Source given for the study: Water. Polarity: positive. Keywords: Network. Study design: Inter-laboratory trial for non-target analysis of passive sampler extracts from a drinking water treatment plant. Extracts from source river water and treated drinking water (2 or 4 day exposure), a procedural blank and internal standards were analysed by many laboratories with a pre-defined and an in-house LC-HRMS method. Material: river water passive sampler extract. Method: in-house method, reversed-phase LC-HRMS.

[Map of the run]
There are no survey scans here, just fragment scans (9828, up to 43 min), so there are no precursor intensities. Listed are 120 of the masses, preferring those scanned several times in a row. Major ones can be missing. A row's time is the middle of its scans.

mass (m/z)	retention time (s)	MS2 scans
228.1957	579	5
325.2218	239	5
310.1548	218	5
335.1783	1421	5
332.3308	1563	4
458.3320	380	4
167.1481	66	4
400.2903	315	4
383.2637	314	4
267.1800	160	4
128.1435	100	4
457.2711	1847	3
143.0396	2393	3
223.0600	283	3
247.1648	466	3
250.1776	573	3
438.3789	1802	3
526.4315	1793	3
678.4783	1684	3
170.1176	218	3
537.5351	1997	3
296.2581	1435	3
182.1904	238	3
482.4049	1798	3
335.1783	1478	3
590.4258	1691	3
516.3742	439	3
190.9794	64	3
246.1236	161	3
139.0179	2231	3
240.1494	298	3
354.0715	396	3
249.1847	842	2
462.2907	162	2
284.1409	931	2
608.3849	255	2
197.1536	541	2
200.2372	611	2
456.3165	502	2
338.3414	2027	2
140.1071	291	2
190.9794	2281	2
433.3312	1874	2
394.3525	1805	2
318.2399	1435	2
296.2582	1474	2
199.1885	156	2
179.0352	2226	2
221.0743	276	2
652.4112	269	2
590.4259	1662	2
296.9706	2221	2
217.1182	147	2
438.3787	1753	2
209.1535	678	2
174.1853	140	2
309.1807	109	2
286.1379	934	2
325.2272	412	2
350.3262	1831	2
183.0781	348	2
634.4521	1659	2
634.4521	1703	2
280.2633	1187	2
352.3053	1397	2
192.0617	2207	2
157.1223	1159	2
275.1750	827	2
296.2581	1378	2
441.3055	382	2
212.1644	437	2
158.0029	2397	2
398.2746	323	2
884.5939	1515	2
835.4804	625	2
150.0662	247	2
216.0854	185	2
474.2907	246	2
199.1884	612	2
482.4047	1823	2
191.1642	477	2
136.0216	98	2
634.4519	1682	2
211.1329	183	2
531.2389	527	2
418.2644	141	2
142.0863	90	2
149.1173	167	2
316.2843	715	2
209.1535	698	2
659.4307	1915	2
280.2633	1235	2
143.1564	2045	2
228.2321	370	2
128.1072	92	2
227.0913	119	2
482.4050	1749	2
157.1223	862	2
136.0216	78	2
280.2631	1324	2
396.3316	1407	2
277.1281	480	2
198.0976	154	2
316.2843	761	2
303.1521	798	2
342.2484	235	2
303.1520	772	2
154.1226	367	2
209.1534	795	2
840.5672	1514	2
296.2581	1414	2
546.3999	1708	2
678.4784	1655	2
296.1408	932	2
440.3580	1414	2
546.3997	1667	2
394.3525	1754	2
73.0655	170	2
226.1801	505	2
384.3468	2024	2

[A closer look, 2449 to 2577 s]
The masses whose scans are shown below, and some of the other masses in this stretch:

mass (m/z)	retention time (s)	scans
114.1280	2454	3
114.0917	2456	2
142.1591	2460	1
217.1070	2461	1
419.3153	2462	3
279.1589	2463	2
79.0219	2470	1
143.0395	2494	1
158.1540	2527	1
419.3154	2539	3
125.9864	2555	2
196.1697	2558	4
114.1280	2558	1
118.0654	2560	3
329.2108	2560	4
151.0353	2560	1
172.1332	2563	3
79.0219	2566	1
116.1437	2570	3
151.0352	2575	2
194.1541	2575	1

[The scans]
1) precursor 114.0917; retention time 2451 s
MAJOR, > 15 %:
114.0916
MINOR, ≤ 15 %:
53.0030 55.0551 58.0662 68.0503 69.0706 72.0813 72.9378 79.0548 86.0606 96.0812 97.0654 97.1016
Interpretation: Likely Caprolactam, OC1=NCCCCC1 or a close isomer (C6H11NO, [M+H]+). Estimated probability 0.73.
Chance of each structure for C6H11NO [M+H]+:
  Caprolactam, OC1=NCCCCC1 0.42
  Cyclohexanone oxime, ON=C1CCCCC1 0.07
  other 0.51
Peak assignments:
  53.0030: C3HO+
  55.0551: C4H7+ (C2H5NO lost)
  68.0503: C4H6N+ (C2H6O lost)
  69.0706: C5H9+ (CH3NO lost)
  72.0813: C4H10N+ (C2H2O lost)
  79.0548: C6H7+ (H2O + NH3 lost)
  86.0606: C4H8NO+ (C2H4 lost)
  96.0812: C6H10N+ (H2O lost)
  97.0654: C6H9O+ (NH3 lost)
  114.0916: C6H12NO+ (precursor)

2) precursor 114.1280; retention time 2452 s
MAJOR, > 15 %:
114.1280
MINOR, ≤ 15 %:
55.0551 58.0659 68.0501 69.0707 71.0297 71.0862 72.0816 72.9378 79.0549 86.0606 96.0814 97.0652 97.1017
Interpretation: Best ion formula, uncertain: C7H16N+. The call may need more than this one scan. Estimated probability 0.73.
Chance of each structure for C7H15N [M+H]+:
  Azocane, C1CCCNCCC1 0.08
  2,6-Dimethylpiperidine, CC1CCCC(C)N1 0.03
  2-ethylpiperidine, CCC1CCCCN1 0.03
  2,4-dimethylpiperidine, CC1CCNC(C)C1 0.03
  other 0.83
Peak assignments:
  55.0551: C4H7+ (C3H9N lost)
  58.0659: C3H8N+ (C4H8 lost)
  69.0707: C5H9+ (C2H7N lost)
  71.0862: C5H11+ (C2H5N lost)
  72.0816: C4H10N+ (C3H6 lost)
  97.1017: C7H13+ (NH3 lost)
  114.1280: C7H16N+ (precursor)

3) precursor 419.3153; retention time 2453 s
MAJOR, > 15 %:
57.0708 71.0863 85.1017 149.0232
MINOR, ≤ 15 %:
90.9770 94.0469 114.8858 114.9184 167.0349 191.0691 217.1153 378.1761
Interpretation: Ion C26H43O4+, likely [M+H]+ of C26H42O4; structure open. Estimated probability 0.97. Class: Benzene and substituted derivatives.
Peak assignments:
  57.0708: C4H9+
  71.0863: C5H11+
  85.1017: C6H13+
  149.0232: C8H5O3+

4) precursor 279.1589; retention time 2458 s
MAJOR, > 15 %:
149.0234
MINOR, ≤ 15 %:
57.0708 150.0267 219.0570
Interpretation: Ion C16H23O4+, likely [M+H]+ of C16H22O4; structure open. Estimated probability 1.00. Class: Benzene and substituted derivatives.
Peak assignments:
  57.0708: C4H9+
  149.0234: C8H5O3+

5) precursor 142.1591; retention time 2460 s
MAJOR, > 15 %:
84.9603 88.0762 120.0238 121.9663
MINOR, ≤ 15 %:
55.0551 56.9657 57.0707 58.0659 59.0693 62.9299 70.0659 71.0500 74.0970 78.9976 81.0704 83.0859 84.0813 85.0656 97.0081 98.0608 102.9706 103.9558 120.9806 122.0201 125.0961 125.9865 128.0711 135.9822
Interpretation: Best ion formula, uncertain: C9H20N+. This scan alone may not settle the call. Much of the strong signal is not assigned to this ion.

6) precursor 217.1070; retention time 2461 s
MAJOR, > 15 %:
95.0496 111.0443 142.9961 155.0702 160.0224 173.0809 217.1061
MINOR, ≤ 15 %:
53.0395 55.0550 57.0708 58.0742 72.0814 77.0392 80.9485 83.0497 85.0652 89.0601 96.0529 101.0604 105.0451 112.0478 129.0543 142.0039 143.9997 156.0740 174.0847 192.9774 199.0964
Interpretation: Best ion formula, uncertain: C10H17O5+. Estimated probability 0.52.
Peak assignments:
  53.0395: C4H5+
  55.0550: C4H7+
  57.0708: C4H9+
  83.0497: C5H7O+
  89.0601: C4H9O2+
  95.0496: C6H7O+
  101.0604: C5H9O2+
  111.0443: C6H7O2+
  129.0543: C6H9O3+ (C4H8O2 lost)
  155.0702: C8H11O3+ (C2H6O2 lost)
  173.0809: C8H13O4+ (C2H4O lost)
  199.0964: C10H15O4+ (H2O lost)
  217.1061: C10H17O5+ (precursor)

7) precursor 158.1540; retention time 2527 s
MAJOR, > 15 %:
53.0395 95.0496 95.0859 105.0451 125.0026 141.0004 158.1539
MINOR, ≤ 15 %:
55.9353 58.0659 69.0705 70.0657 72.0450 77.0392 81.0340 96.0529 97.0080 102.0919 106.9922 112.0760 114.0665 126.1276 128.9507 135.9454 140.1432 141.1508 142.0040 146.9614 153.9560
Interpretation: Best ion formula, uncertain: C9H20NO+. Much of the strong signal is not assigned to this ion.

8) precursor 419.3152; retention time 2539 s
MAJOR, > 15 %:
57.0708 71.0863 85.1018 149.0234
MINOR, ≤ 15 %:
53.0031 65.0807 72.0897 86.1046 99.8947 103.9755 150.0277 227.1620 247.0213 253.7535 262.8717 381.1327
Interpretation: Best ion formula, uncertain: C26H43O4+. The call may need more than this one scan. Estimated probability 0.78.
Peak assignments:
  57.0708: C4H9+
  71.0863: C5H11+
  85.1018: C6H13+
  149.0234: C8H5O3+

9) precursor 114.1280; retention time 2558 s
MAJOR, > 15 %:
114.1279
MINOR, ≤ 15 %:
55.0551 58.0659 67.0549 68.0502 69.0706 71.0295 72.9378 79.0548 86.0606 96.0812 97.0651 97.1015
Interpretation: Best ion formula, uncertain: C7H16N+. The call may need more than this one scan. Estimated probability 0.76.
Peak assignments:
  55.0551: C4H7+ (C3H9N lost)
  58.0659: C3H8N+ (C4H8 lost)
  69.0706: C5H9+ (C2H7N lost)
  97.1015: C7H13+ (NH3 lost)
  114.1279: C7H16N+ (precursor)

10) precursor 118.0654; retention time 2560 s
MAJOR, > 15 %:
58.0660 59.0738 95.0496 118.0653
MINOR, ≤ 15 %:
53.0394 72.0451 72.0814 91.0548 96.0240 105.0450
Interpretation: Best ion formula, uncertain: C8H8N+. The call may need more than this one scan.

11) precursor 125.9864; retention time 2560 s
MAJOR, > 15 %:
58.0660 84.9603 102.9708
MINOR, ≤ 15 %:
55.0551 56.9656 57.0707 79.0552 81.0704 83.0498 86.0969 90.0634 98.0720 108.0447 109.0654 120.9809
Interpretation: Likely calcium adduct ion: CaC3H4NO2+. Estimated probability 0.65.

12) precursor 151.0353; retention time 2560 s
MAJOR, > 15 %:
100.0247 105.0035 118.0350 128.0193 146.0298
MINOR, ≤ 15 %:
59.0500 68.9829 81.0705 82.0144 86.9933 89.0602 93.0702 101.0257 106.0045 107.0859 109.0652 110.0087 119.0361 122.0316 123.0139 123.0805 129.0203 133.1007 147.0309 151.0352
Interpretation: Likely magnesium adduct ion: MgC5H7N2O2+. Estimated probability 0.79.

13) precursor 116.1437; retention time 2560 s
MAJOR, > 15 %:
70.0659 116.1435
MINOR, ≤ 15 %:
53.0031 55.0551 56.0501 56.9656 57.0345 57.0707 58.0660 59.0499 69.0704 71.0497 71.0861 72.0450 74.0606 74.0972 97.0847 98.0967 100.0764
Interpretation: Best ion formula, uncertain: C7H18N+. The call may need more than this one scan.

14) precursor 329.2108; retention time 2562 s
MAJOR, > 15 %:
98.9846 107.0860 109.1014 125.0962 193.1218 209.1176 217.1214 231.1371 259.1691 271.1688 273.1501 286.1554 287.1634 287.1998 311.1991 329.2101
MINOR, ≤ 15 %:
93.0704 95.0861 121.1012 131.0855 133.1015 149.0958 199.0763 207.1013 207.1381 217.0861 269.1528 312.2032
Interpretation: Ion C21H29O3+, likely [M+H]+ of C21H28O3; structure open. Estimated probability 0.82. Class: Benzopyrans.
Chance of each structure for C21H28O3 [M+H]+:
  CCCCCc1cc(O)c2c(c1)OC(C)(C)C1=C2C(=O)C(C)CC1 0.08
  CCCCCc1cc(O)c2c(c1)OC(C)(C)C1=C2CC(C)CC1=O 0.08
  other 0.84
Peak assignments:
  93.0704: C7H9+
  95.0861: C7H11+
  107.0860: C8H11+
  109.1014: C8H13+
  121.1012: C9H13+
  125.0962: C8H13O+
  131.0855: C10H11+
  133.1015: C10H13+
  149.0958: C10H13O+
  193.1218: C12H17O2+
  199.0763: C13H11O2+
  207.1013: C12H15O3+
  207.1381: C13H19O2+
  209.1176: C12H17O3+
  217.0861: C13H13O3+
  217.1214: C14H17O2+
  231.1371: C15H19O2+ (C6H10O lost)
  259.1691: C17H23O2+ (C4H6O lost)
  269.1528: C18H21O2+ (C3H8O lost)
  271.1688: C18H23O2+ (C3H6O lost)
  286.1554: C18H22O3+•
  287.1634: C18H23O3+ (C3H6 lost)
  287.1998: C19H27O2+ (C2H2O lost)
  329.2101: C21H29O3+ (precursor)

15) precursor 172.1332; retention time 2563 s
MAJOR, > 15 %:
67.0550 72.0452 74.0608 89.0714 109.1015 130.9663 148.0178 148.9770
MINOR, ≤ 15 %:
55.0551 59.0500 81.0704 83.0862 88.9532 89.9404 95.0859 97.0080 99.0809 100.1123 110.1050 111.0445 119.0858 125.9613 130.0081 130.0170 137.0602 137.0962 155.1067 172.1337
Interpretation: Ion C9H18NO2+, likely [M+NH4]+ of C9H14O2; structure open. This scan alone may not settle the call. Estimated probability 0.87.
Peak assignments:
  55.0551: C4H7+
  59.0500: C3H7O+
  67.0550: C5H7+
  81.0704: C6H9+ (C3H9NO2 lost)
  83.0862: C6H11+ (C3H7NO2 lost)
  95.0859: C7H11+ (C2H7NO2 lost)
  99.0809: C6H11O+ (C3H7NO lost)
  109.1015: C8H13+ (CH5NO2 lost)
  119.0858: C9H11+ (2 H2O + NH3 lost)
  137.0962: C9H13O+ (H2O + NH3 lost)
  155.1067: C9H15O2+ (NH3 lost)
  172.1337: C9H18NO2+ (precursor)

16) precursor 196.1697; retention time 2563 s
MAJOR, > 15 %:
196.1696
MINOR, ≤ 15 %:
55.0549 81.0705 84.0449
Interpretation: Ion C12H22NO+, likely [M+H]+ of C12H21NO; structure open. Estimated probability 0.78.
Chance of each structure for C12H23NO2 [M+H-H2O]+:
  N-hydroxydodec-2-enamide, CCCCCCCCCC=CC(=O)NO 0.07
  other 0.93
Peak assignments:
  55.0549: C4H7+
  81.0705: C6H9+
  84.0449: C4H6NO+
  196.1696: C12H22NO+ (precursor)

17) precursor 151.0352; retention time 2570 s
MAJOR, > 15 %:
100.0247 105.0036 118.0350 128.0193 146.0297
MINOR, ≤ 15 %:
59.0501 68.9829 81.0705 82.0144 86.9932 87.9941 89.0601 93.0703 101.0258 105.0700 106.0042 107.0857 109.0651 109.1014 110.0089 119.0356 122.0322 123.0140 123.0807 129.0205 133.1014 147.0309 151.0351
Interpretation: Likely magnesium adduct ion: MgC5H7N2O2+. Estimated probability 0.79.

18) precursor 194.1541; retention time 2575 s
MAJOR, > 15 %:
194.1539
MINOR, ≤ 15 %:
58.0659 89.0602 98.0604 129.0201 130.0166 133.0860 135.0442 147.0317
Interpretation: Best ion formula, uncertain: C12H20NO+. The call may need more than this one scan.

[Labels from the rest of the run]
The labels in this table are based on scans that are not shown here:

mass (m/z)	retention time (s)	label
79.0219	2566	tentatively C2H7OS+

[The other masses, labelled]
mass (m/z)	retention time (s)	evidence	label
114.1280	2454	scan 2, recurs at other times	tentatively C7H16N+ (perhaps background, or a peak's tail)
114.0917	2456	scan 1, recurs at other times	likely Caprolactam or an isomer, C6H11NO [M+H]+, usually a lab contaminant (perhaps background, or a peak's tail)
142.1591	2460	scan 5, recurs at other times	tentatively C9H20N+ (the spectrum may be mixed) (perhaps background, or a peak's tail)
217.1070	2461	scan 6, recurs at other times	tentatively C10H17O5+ (perhaps background, or a peak's tail)
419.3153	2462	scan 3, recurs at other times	probably C26H42O4 [M+H]+ (perhaps background, or a peak's tail)
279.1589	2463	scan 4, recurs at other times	probably C16H22O4 [M+H]+ (perhaps background, or a peak's tail)
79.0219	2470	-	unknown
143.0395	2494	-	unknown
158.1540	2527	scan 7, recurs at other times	tentatively C9H20NO+ (the spectrum may be mixed) (perhaps background, or a peak's tail)
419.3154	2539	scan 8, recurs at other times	tentatively C26H43O4+ (perhaps background, or a peak's tail)
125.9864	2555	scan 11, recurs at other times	probably a calcium adduct ion (perhaps background, or a peak's tail)
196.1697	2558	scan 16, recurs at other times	probably C12H21NO [M+H]+ (perhaps background, or a peak's tail)
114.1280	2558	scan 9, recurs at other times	tentatively C7H16N+ (perhaps background, or a peak's tail)
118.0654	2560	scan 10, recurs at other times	tentatively C8H8N+ (perhaps background, or a peak's tail)
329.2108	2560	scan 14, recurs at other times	probably C21H28O3 [M+H]+ (perhaps background, or a peak's tail)
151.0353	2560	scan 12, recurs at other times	probably a magnesium adduct ion (perhaps background, or a peak's tail)
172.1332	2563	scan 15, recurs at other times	probably C9H14O2 [M+NH4]+ (perhaps background, or a peak's tail)
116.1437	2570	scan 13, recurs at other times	tentatively C7H18N+ (perhaps background, or a peak's tail)
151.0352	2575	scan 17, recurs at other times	probably a magnesium adduct ion (perhaps background, or a peak's tail)
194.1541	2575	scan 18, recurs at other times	tentatively C12H20NO+ (perhaps background, or a peak's tail)